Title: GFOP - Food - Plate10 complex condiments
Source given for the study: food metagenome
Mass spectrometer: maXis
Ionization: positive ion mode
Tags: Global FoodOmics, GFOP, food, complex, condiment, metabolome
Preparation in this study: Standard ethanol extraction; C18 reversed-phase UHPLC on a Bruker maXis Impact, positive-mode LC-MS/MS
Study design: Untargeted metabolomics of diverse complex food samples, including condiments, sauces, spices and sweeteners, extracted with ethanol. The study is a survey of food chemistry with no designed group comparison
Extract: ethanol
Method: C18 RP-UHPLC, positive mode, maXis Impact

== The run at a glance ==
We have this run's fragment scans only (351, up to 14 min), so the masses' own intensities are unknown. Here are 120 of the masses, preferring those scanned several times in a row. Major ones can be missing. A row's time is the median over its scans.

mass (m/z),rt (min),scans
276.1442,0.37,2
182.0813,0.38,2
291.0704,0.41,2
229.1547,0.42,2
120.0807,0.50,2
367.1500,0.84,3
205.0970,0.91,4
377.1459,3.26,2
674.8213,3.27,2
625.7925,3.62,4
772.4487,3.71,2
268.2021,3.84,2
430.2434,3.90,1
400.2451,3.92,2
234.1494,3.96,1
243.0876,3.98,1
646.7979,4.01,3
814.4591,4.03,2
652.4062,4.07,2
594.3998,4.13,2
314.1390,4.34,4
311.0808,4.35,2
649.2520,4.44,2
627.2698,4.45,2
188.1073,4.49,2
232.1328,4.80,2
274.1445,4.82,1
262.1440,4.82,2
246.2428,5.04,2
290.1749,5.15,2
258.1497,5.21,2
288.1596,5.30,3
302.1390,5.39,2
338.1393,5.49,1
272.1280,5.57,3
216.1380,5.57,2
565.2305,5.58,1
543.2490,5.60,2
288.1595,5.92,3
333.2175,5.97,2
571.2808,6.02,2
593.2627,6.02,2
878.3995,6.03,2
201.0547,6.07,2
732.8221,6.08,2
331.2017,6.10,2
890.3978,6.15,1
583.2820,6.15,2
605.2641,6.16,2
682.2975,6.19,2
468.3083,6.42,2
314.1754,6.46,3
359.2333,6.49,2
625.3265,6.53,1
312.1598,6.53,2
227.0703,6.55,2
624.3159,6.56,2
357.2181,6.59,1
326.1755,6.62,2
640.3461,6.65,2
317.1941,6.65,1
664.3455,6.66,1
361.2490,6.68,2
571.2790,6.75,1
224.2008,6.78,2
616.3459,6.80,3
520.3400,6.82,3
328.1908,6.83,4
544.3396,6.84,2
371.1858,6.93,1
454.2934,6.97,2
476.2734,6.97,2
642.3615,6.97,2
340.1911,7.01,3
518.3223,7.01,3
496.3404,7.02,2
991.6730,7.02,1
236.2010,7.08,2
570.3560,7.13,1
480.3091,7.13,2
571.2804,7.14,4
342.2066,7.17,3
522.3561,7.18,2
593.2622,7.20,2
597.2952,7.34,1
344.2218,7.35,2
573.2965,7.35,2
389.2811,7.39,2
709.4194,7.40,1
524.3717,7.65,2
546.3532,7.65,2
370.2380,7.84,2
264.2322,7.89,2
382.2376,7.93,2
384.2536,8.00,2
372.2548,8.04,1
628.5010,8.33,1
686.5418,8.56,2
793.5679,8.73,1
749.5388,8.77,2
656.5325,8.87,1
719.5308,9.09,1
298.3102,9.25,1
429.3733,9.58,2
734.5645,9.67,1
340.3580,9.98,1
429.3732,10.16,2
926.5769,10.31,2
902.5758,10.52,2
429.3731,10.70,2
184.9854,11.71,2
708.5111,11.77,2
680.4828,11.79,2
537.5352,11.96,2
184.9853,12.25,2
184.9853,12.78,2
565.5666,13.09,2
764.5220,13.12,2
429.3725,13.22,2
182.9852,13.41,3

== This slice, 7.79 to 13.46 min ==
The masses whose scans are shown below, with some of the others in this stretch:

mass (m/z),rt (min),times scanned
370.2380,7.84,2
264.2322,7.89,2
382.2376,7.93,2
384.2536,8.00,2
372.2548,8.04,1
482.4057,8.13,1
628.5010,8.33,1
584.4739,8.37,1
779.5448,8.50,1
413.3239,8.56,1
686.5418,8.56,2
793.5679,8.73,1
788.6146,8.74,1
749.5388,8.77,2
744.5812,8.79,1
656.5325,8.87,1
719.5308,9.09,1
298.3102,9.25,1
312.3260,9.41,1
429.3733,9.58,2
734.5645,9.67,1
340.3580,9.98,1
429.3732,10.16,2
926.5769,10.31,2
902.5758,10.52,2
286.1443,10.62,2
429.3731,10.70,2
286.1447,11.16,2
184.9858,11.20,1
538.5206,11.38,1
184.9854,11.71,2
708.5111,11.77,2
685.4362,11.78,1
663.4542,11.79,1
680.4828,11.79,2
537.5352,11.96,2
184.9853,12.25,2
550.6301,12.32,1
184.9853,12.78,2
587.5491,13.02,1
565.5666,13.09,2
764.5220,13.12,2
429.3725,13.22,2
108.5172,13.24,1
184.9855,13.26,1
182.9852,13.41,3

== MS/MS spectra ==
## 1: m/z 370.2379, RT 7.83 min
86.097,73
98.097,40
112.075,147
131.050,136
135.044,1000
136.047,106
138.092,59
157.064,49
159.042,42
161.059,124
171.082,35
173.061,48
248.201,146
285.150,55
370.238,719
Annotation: [M+H]+ of C23H31NO3; best candidate, uncertain: O=C(C=CCCCCCCC=Cc1ccc2c(c1)OCO2)N1CCCCC1. Confidence 0.59.
Candidates for C23H31NO3 [M+H]+, with the chance of each:
O=C(C=CCCCCCCC=Cc1ccc2c(c1)OCO2)N1CCCCC1 (0.59)
not listed (0.41)
Peaks:
370.238 precursor
248.201 C16H26NO+
161.059 C10H9O2+
157.064 C11H9O+
138.092 C8H12NO+
135.044 C8H7O2+
131.050 C9H7O+
112.075 C6H10NO+
98.097 C6H12N+
86.097 C5H12N+

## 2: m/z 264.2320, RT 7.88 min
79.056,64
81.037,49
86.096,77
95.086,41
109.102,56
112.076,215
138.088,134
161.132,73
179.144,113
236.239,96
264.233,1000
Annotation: A weak lead: FA 12:2 amide of piperidine, C17H29NO, [M+H]+. Confidence 0.62.
Peaks:
264.233 precursor
179.144 C12H19O+ loss of C5H11N
161.132 C12H17+
112.076 C6H10NO+
95.086 C7H11+
86.096 C5H12N+

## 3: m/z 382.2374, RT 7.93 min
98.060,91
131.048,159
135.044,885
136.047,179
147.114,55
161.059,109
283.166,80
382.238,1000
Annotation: Tentatively O=C(C=CC=CCCCCCCC=Cc1ccc2c(c1)OCO2)N1CCCC1 or a related isomer (C24H31NO3, [M+H]+). Confidence 0.60.
Peaks:
382.238 precursor
161.059 C10H9O2+
135.044 C8H7O2+
131.048 C9H7O+
98.060 C5H8NO+

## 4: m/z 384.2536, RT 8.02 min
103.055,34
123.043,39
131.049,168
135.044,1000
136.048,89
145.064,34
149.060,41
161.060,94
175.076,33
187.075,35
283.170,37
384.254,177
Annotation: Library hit: guineensine; C24H33NO3; [M+H]+; CC(C)CNC(=O)C=CC=CCCCCCCC=Cc1ccc2c(c1)OCO2. Chain isomers are possible.
Peaks:
384.254 precursor
283.170 C19H23O2+
187.075 C12H11O2+
161.060 C10H9O2+
149.060 C9H9O2+
145.064 C10H9O+
135.044 C8H7O2+
131.049 C9H7O+
123.043 C7H7O2+
103.055 C8H7+

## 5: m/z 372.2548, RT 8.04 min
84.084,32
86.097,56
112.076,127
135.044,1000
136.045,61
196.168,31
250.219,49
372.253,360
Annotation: Likely formula C23H33NO3 ([M+H]+, ion C23H34NO3+). Confidence 0.99.
Candidates for C23H33NO3 [M+H]+, with the chance of each:
11-(1,3-benzodioxol-5-yl)-1-piperidin-1-ylundec-10-en-1-one, O=C(CCCCCCCCC=Cc1ccc2c(c1)OCO2)N1CCCCC1 (in silico) (0.22)
not listed (0.78)
Peaks:
372.253 precursor
135.044 C8H7O2+
112.076 C6H10NO+
86.097 C5H12N+

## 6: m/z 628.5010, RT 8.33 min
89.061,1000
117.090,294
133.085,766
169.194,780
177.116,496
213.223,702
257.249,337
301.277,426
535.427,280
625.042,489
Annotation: Tentative composition C32H70NO10+.

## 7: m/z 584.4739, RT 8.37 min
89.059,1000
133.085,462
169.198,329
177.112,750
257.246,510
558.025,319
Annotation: Tentative composition C30H66NO9+. The call may need more than this one scan. Confidence 0.69.
Candidates for C30H62O9 [M+NH4]+, with the chance of each:
CCCCCCCCCCCCCCOCCOCCOCCOCCOCCOCCOCCOCCO (0.31)
not listed (0.69)
Peaks:
177.112 C8H17O4+
133.085 C6H13O3+
89.059 C4H9O2+

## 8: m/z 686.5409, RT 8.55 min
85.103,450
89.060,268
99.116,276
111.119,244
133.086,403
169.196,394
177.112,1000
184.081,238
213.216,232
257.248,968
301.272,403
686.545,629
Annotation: Fragments with one fitting formula: 133.086 C6H13O3+, 89.060 C4H9O2+. Possible markers: 133.086 (polyethylene glycol unit), 89.060 (polyethylene glycol unit).

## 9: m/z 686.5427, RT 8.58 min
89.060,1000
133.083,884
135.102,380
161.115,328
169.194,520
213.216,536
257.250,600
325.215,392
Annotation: Tentative composition C35H76NO11+. Some main peaks are unassigned, so the spectrum may be mixed.

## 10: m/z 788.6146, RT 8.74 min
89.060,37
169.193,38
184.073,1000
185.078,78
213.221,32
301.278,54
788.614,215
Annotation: PC 36:1, C44H86NO8P, [M+H]+; phosphatidylcholine by its class-specific fragments.
Peaks:
788.614 precursor
184.073 C5H15NO4P+

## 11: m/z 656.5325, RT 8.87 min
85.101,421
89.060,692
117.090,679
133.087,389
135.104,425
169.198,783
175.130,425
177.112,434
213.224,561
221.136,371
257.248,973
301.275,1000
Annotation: The ion is C34H74NO10+.

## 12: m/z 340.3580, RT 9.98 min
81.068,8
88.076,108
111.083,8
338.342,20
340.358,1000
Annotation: Likely formula C22H45NO ([M+H]+, ion C22H46NO+). Confidence 0.98.
Candidates for C22H45NO [M+H]+, with the chance of each:
4-octadecylmorpholine, CCCCCCCCCCCCCCCCCCN1CCOCC1 (0.14)
not listed (0.86)
Peaks:
340.358 precursor
88.076 C4H10NO+

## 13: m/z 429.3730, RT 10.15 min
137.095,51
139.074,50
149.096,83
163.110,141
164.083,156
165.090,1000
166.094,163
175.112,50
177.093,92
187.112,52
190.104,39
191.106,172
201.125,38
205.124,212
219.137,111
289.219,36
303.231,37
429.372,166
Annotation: The ion is C29H49O2+. Confidence 0.96. Class: Prenol lipids. This scan alone may not settle the call.
Candidates for C29H48O2 [M+H]+, with the chance of each:
Cc1c(C)c2c(c(C)c1O)CCC(C)(C=CCC(C)CCCC(C)CCCC(C)C)O2 (0.23)
not listed (0.77)
Peaks:
429.372 precursor
219.137 C14H19O2+
191.106 C12H15O2+
187.112 C13H15O+
175.112 C12H15O+
165.090 C10H13O2+
164.083 C10H12O2+•
149.096 C10H13O+

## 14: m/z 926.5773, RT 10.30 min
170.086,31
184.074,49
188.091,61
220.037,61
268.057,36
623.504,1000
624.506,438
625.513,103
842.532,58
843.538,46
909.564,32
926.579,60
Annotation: Tentatively CCC=CCC=CCC=CCC=CCC=CCC=CCCC(=O)OC(COC(=O)CCCCCCCCCCCCCCC)COP(=O)(O)OCCNCC1(O)OCC(O)C(O)C1O or a related isomer (C49H84NO13P, [M+H]+). Confidence 0.57.
Peaks:
926.579 precursor
843.538 C45H80O12P+ loss of C4H5NO
842.532 C48H77NO9P+
623.504 C41H67O4+
220.037 C7H11NO5P+
188.091 C8H14NO4+

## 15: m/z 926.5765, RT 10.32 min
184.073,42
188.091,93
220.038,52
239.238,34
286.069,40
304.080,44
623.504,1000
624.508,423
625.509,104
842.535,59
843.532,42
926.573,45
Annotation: The ion is C49H85NO13P+. Confidence 0.96. Class: Glycerophospholipids.
Peaks:
926.573 precursor
842.535 C48H77NO9P+
623.504 C41H67O4+
188.091 C8H14NO4+
184.073 C5H15NO4P+

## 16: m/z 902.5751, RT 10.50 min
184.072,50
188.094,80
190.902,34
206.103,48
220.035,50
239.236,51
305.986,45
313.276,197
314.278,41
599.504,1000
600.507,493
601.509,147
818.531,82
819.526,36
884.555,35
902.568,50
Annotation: Likely formula C47H84NO13P ([M+H]+, ion C47H85NO13P+). Confidence 0.95. Class: Glycerophospholipids.
Candidates for C47H84NO13P [M+H]+, with the chance of each:
CCCCCC=CCC=CCCCCCCCC(=O)OCC(COP(=O)(O)OCCNCC1(O)OCC(O)C(O)C1O)OC(=O)CCCCCCCC=CCC=CCCCCC (in silico) (0.22)
not listed (0.78)
Peaks:
902.568 precursor
818.531 C46H77NO9P+
599.504 C39H67O4+
313.276 C22H35N+•
305.986 C5H9NO12P+
239.236 C16H31O+
206.103 C8H16NO5+
184.072 C5H15NO4P+

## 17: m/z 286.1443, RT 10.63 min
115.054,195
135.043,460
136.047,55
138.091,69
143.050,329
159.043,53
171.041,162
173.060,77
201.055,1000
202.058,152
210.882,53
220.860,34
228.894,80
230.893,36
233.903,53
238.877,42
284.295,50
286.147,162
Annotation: The ion is C17H20NO3+. Confidence 0.93. Class: Benzodioxoles. This scan alone may not settle the call.
Peaks:
201.055 C12H9O3+ loss of C5H11N
173.060 C11H9O2+
159.043 C10H7O2+
138.091 C8H12NO+
135.043 C8H7O2+
115.054 C9H7+

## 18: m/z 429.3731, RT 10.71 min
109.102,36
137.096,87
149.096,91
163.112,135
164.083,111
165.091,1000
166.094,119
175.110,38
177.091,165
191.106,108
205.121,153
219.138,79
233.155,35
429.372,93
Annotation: Likely formula C29H48O2 ([M+H]+, ion C29H49O2+). Confidence 0.73.
Peaks:
429.372 precursor
219.138 C14H19O2+
205.121 C13H17O2+
191.106 C12H15O2+
177.091 C11H13O2+
165.091 C10H13O2+
164.083 C10H12O2+•
163.112 C11H15O+
149.096 C10H13O+
137.096 C9H13O+

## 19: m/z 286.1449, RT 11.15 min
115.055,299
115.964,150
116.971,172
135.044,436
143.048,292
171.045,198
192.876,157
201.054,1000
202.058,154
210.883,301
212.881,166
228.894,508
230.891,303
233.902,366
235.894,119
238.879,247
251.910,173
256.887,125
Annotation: The ion is C17H20NO3+. Some main peaks are unassigned, so the spectrum may be mixed.

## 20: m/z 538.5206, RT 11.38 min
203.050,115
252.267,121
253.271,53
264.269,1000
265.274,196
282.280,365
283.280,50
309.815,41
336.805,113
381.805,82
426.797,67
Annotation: Lipid: Cer 18:1;O2/16:0 (C34H67NO3, [M+H]+). Double-bond positions are not determined.
Peaks:
282.280 C18H36NO+
264.269 C18H34N+
252.267 C17H34N+

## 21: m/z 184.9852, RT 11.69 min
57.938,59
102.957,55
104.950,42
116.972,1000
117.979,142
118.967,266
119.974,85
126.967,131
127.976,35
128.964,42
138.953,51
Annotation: Reads as inorganic or metal-containing ion. Confidence 0.80.

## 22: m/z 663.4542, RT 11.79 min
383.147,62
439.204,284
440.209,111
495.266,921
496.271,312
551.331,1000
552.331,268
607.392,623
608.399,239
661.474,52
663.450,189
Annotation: Neutral formula C42H63O4P ([M+H]+); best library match Tris(2,4-di-tert-butylphenyl)phosphate, SMILES CC(C)(C)c1ccc(OP(=O)(Oc2ccc(C(C)(C)C)cc2C(C)(C)C)Oc2ccc(C(C)(C)C)cc2C(C)(C)C)c(C(C)(C)C)c1. A positional isomer or stereoisomer could give the same spectrum.
Peaks:
663.450 precursor
608.399 C38H57O4P+•
607.392 C38H56O4P+ loss of C4H8
495.266 C30H40O4P+
439.204 C26H32O4P+

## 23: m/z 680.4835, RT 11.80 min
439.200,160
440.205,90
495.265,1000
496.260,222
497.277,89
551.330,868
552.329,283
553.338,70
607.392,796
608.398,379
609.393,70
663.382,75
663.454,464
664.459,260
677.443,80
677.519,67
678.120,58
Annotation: Elutes with scan 22, and together they fit one molecule, C42H63O4P, as [M+H]+ there and [M+NH4]+ here. So this ion is probably C42H67NO4P+.
Peaks:
664.459 C42H65O4P+•
663.454 C42H64O4P+ loss of NH3
607.392 C38H56O4P+ loss of C4H11N
551.330 C34H48O4P+
496.260 C29H39NO4P+
495.265 C30H40O4P+

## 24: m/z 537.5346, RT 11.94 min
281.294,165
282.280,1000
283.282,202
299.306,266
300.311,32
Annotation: Tentatively N-[2-(hexadecanoylamino)ethyl]hexadecanamide, CCCCCCCCCCCCCCCC(=O)NCCNC(=O)CCCCCCCCCCCCCCC or a related isomer (C34H68N2O2, [M+H]+). Confidence 0.68.
Peaks:
299.306 C18H39N2O+
282.280 C18H36NO+
281.294 C18H37N2+

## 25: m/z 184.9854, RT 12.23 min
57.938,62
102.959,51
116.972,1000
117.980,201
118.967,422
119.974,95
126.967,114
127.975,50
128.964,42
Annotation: Reads as inorganic or metal-containing ion. Confidence 0.80.

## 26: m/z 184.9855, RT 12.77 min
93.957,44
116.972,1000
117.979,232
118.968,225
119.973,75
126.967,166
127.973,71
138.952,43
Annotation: Reads as inorganic or metal-containing ion. Confidence 0.80.

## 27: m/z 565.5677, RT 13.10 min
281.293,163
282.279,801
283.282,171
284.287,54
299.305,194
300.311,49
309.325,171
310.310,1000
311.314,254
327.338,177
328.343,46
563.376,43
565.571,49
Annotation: Likely N-[2-(hexadecanoylamino)ethyl]octadecanamide, CCCCCCCCCCCCCCCCCC(=O)NCCNC(=O)CCCCCCCCCCCCCCC or a close isomer (C36H72N2O2, [M+H]+). Confidence 0.73.
Peaks:
565.571 precursor
310.310 C20H40NO+
309.325 C20H41N2+
299.305 C18H39N2O+
282.279 C18H36NO+

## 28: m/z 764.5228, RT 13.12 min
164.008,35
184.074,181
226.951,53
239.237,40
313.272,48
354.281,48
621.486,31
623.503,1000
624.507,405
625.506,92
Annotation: The ion is C43H75NO8P+. Confidence 0.99.
Peaks:
623.503 C41H67O4+
239.237 C16H31O+
184.074 C5H15NO4P+

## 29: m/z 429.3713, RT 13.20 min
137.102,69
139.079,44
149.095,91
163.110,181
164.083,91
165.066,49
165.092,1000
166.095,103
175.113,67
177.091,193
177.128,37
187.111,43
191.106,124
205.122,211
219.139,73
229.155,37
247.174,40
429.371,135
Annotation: The ion is C29H49O2+. This scan alone may not settle the call. Confidence 0.92.
Peaks:
429.371 precursor
205.122 C13H17O2+
191.106 C12H15O2+
187.111 C13H15O+
177.091 C11H13O2+
165.092 C10H13O2+

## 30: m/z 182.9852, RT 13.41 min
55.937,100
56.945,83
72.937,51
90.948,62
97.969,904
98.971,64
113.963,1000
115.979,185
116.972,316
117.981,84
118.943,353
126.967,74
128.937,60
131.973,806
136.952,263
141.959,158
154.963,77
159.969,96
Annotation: Reads as inorganic or metal-containing ion. Confidence 0.80.

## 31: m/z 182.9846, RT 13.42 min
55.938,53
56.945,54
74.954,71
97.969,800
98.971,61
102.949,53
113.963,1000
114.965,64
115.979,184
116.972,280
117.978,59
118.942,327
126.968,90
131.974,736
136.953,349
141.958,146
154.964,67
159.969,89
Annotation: Reads as inorganic or metal-containing ion. Confidence 0.80.

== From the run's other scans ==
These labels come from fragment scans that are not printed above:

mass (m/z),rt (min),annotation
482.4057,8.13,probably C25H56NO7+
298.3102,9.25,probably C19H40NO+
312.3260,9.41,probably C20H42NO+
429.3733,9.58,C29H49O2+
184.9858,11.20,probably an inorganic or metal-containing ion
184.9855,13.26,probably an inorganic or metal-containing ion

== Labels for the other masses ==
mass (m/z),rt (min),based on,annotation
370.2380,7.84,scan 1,"tentatively O=C(C=CCCCCCCC=Cc1ccc2c(c1)OCO2)N1CCCCC1, C23H31NO3 [M+H]+"
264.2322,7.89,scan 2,"tentatively FA 12:2 amide of piperidine, C17H29NO [M+H]+"
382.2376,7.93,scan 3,"tentatively O=C(C=CC=CCCCCCCC=Cc1ccc2c(c1)OCO2)N1CCCC1 or an isomer, C24H31NO3 [M+H]+"
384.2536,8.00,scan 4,"putatively guineensine or an isomer, C24H33NO3 [M+H]+"
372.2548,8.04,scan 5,probably C23H33NO3 [M+H]+
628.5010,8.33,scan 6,tentatively C32H70NO10+
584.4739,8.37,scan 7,tentatively C30H66NO9+
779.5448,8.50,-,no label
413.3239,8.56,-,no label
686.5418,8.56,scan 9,tentatively C35H76NO11+ (the spectrum may be mixed)
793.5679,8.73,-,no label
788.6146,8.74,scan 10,"PC 36:1, C44H86NO8P [M+H]+"
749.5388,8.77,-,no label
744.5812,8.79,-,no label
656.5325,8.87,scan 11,probably C34H74NO10+
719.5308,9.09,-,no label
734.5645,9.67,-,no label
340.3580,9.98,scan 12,probably C22H45NO [M+H]+
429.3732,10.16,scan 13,probably C29H49O2+
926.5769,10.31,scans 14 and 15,"tentatively CCC=CCC=CCC=CCC=CCC=CCC=CCCC(=O)OC(COC(=O)CCCCCCCCCCCCCCC)COP(=O)(O)OCCNCC1(O)OCC(O)C(O)C1O or an isomer, C49H84NO13P [M+H]+"
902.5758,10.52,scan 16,probably C47H84NO13P [M+H]+
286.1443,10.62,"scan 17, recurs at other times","probably C17H20NO3+ (perhaps background, or a peak's tail)"
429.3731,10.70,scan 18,probably C29H48O2 [M+H]+
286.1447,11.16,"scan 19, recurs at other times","probably C17H20NO3+ (the spectrum may be mixed) (perhaps background, or a peak's tail)"
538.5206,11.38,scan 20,"Cer 18:1;O2/16:0, C34H67NO3 [M+H]+"
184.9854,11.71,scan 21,probably an inorganic or metal-containing ion
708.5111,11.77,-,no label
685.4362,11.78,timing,"probably [M+Na]+ of the molecule that gives 663.4542 (putatively Tris(2,4-di-tert-butylphenyl)phosphate), usually a lab contaminant"
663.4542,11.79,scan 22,"putatively Tris(2,4-di-tert-butylphenyl)phosphate, C42H63O4P [M+H]+, usually a lab contaminant"
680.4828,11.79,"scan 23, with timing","probably [M+NH4]+ of the molecule that gives 663.4542 (putatively Tris(2,4-di-tert-butylphenyl)phosphate), usually a lab contaminant"
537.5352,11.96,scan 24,"tentatively N-[2-(hexadecanoylamino)ethyl]hexadecanamide or an isomer, C34H68N2O2 [M+H]+, usually a lab contaminant"
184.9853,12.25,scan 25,probably an inorganic or metal-containing ion
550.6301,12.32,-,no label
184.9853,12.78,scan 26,probably an inorganic or metal-containing ion
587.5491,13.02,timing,"probably [M+Na]+ of the molecule that gives 565.5666 (likely N-[2-(hexadecanoylamino)ethyl]octadecanamide or an isomer), usually a lab contaminant"
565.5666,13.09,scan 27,"likely N-[2-(hexadecanoylamino)ethyl]octadecanamide or an isomer, C36H72N2O2 [M+H]+, usually a lab contaminant"
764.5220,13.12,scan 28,C43H75NO8P+
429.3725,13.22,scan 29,probably C29H49O2+
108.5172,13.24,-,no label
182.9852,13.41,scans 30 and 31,probably an inorganic or metal-containing ion

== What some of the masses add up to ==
- At 11.79 min, 3 masses probably come from one molecule, putatively Tris(2,4-di-tert-butylphenyl)phosphate (C42H63O4P), usually a lab contaminant: 663.4542 [M+H]+, 685.4362 [M+Na]+ and 680.4828 [M+NH4]+.
- At 13.09 min, 2 masses probably come from one molecule, likely N-[2-(hexadecanoylamino)ethyl]octadecanamide or an isomer (C36H72N2O2), usually a lab contaminant: 565.5666 [M+H]+ and 587.5491 [M+Na]+.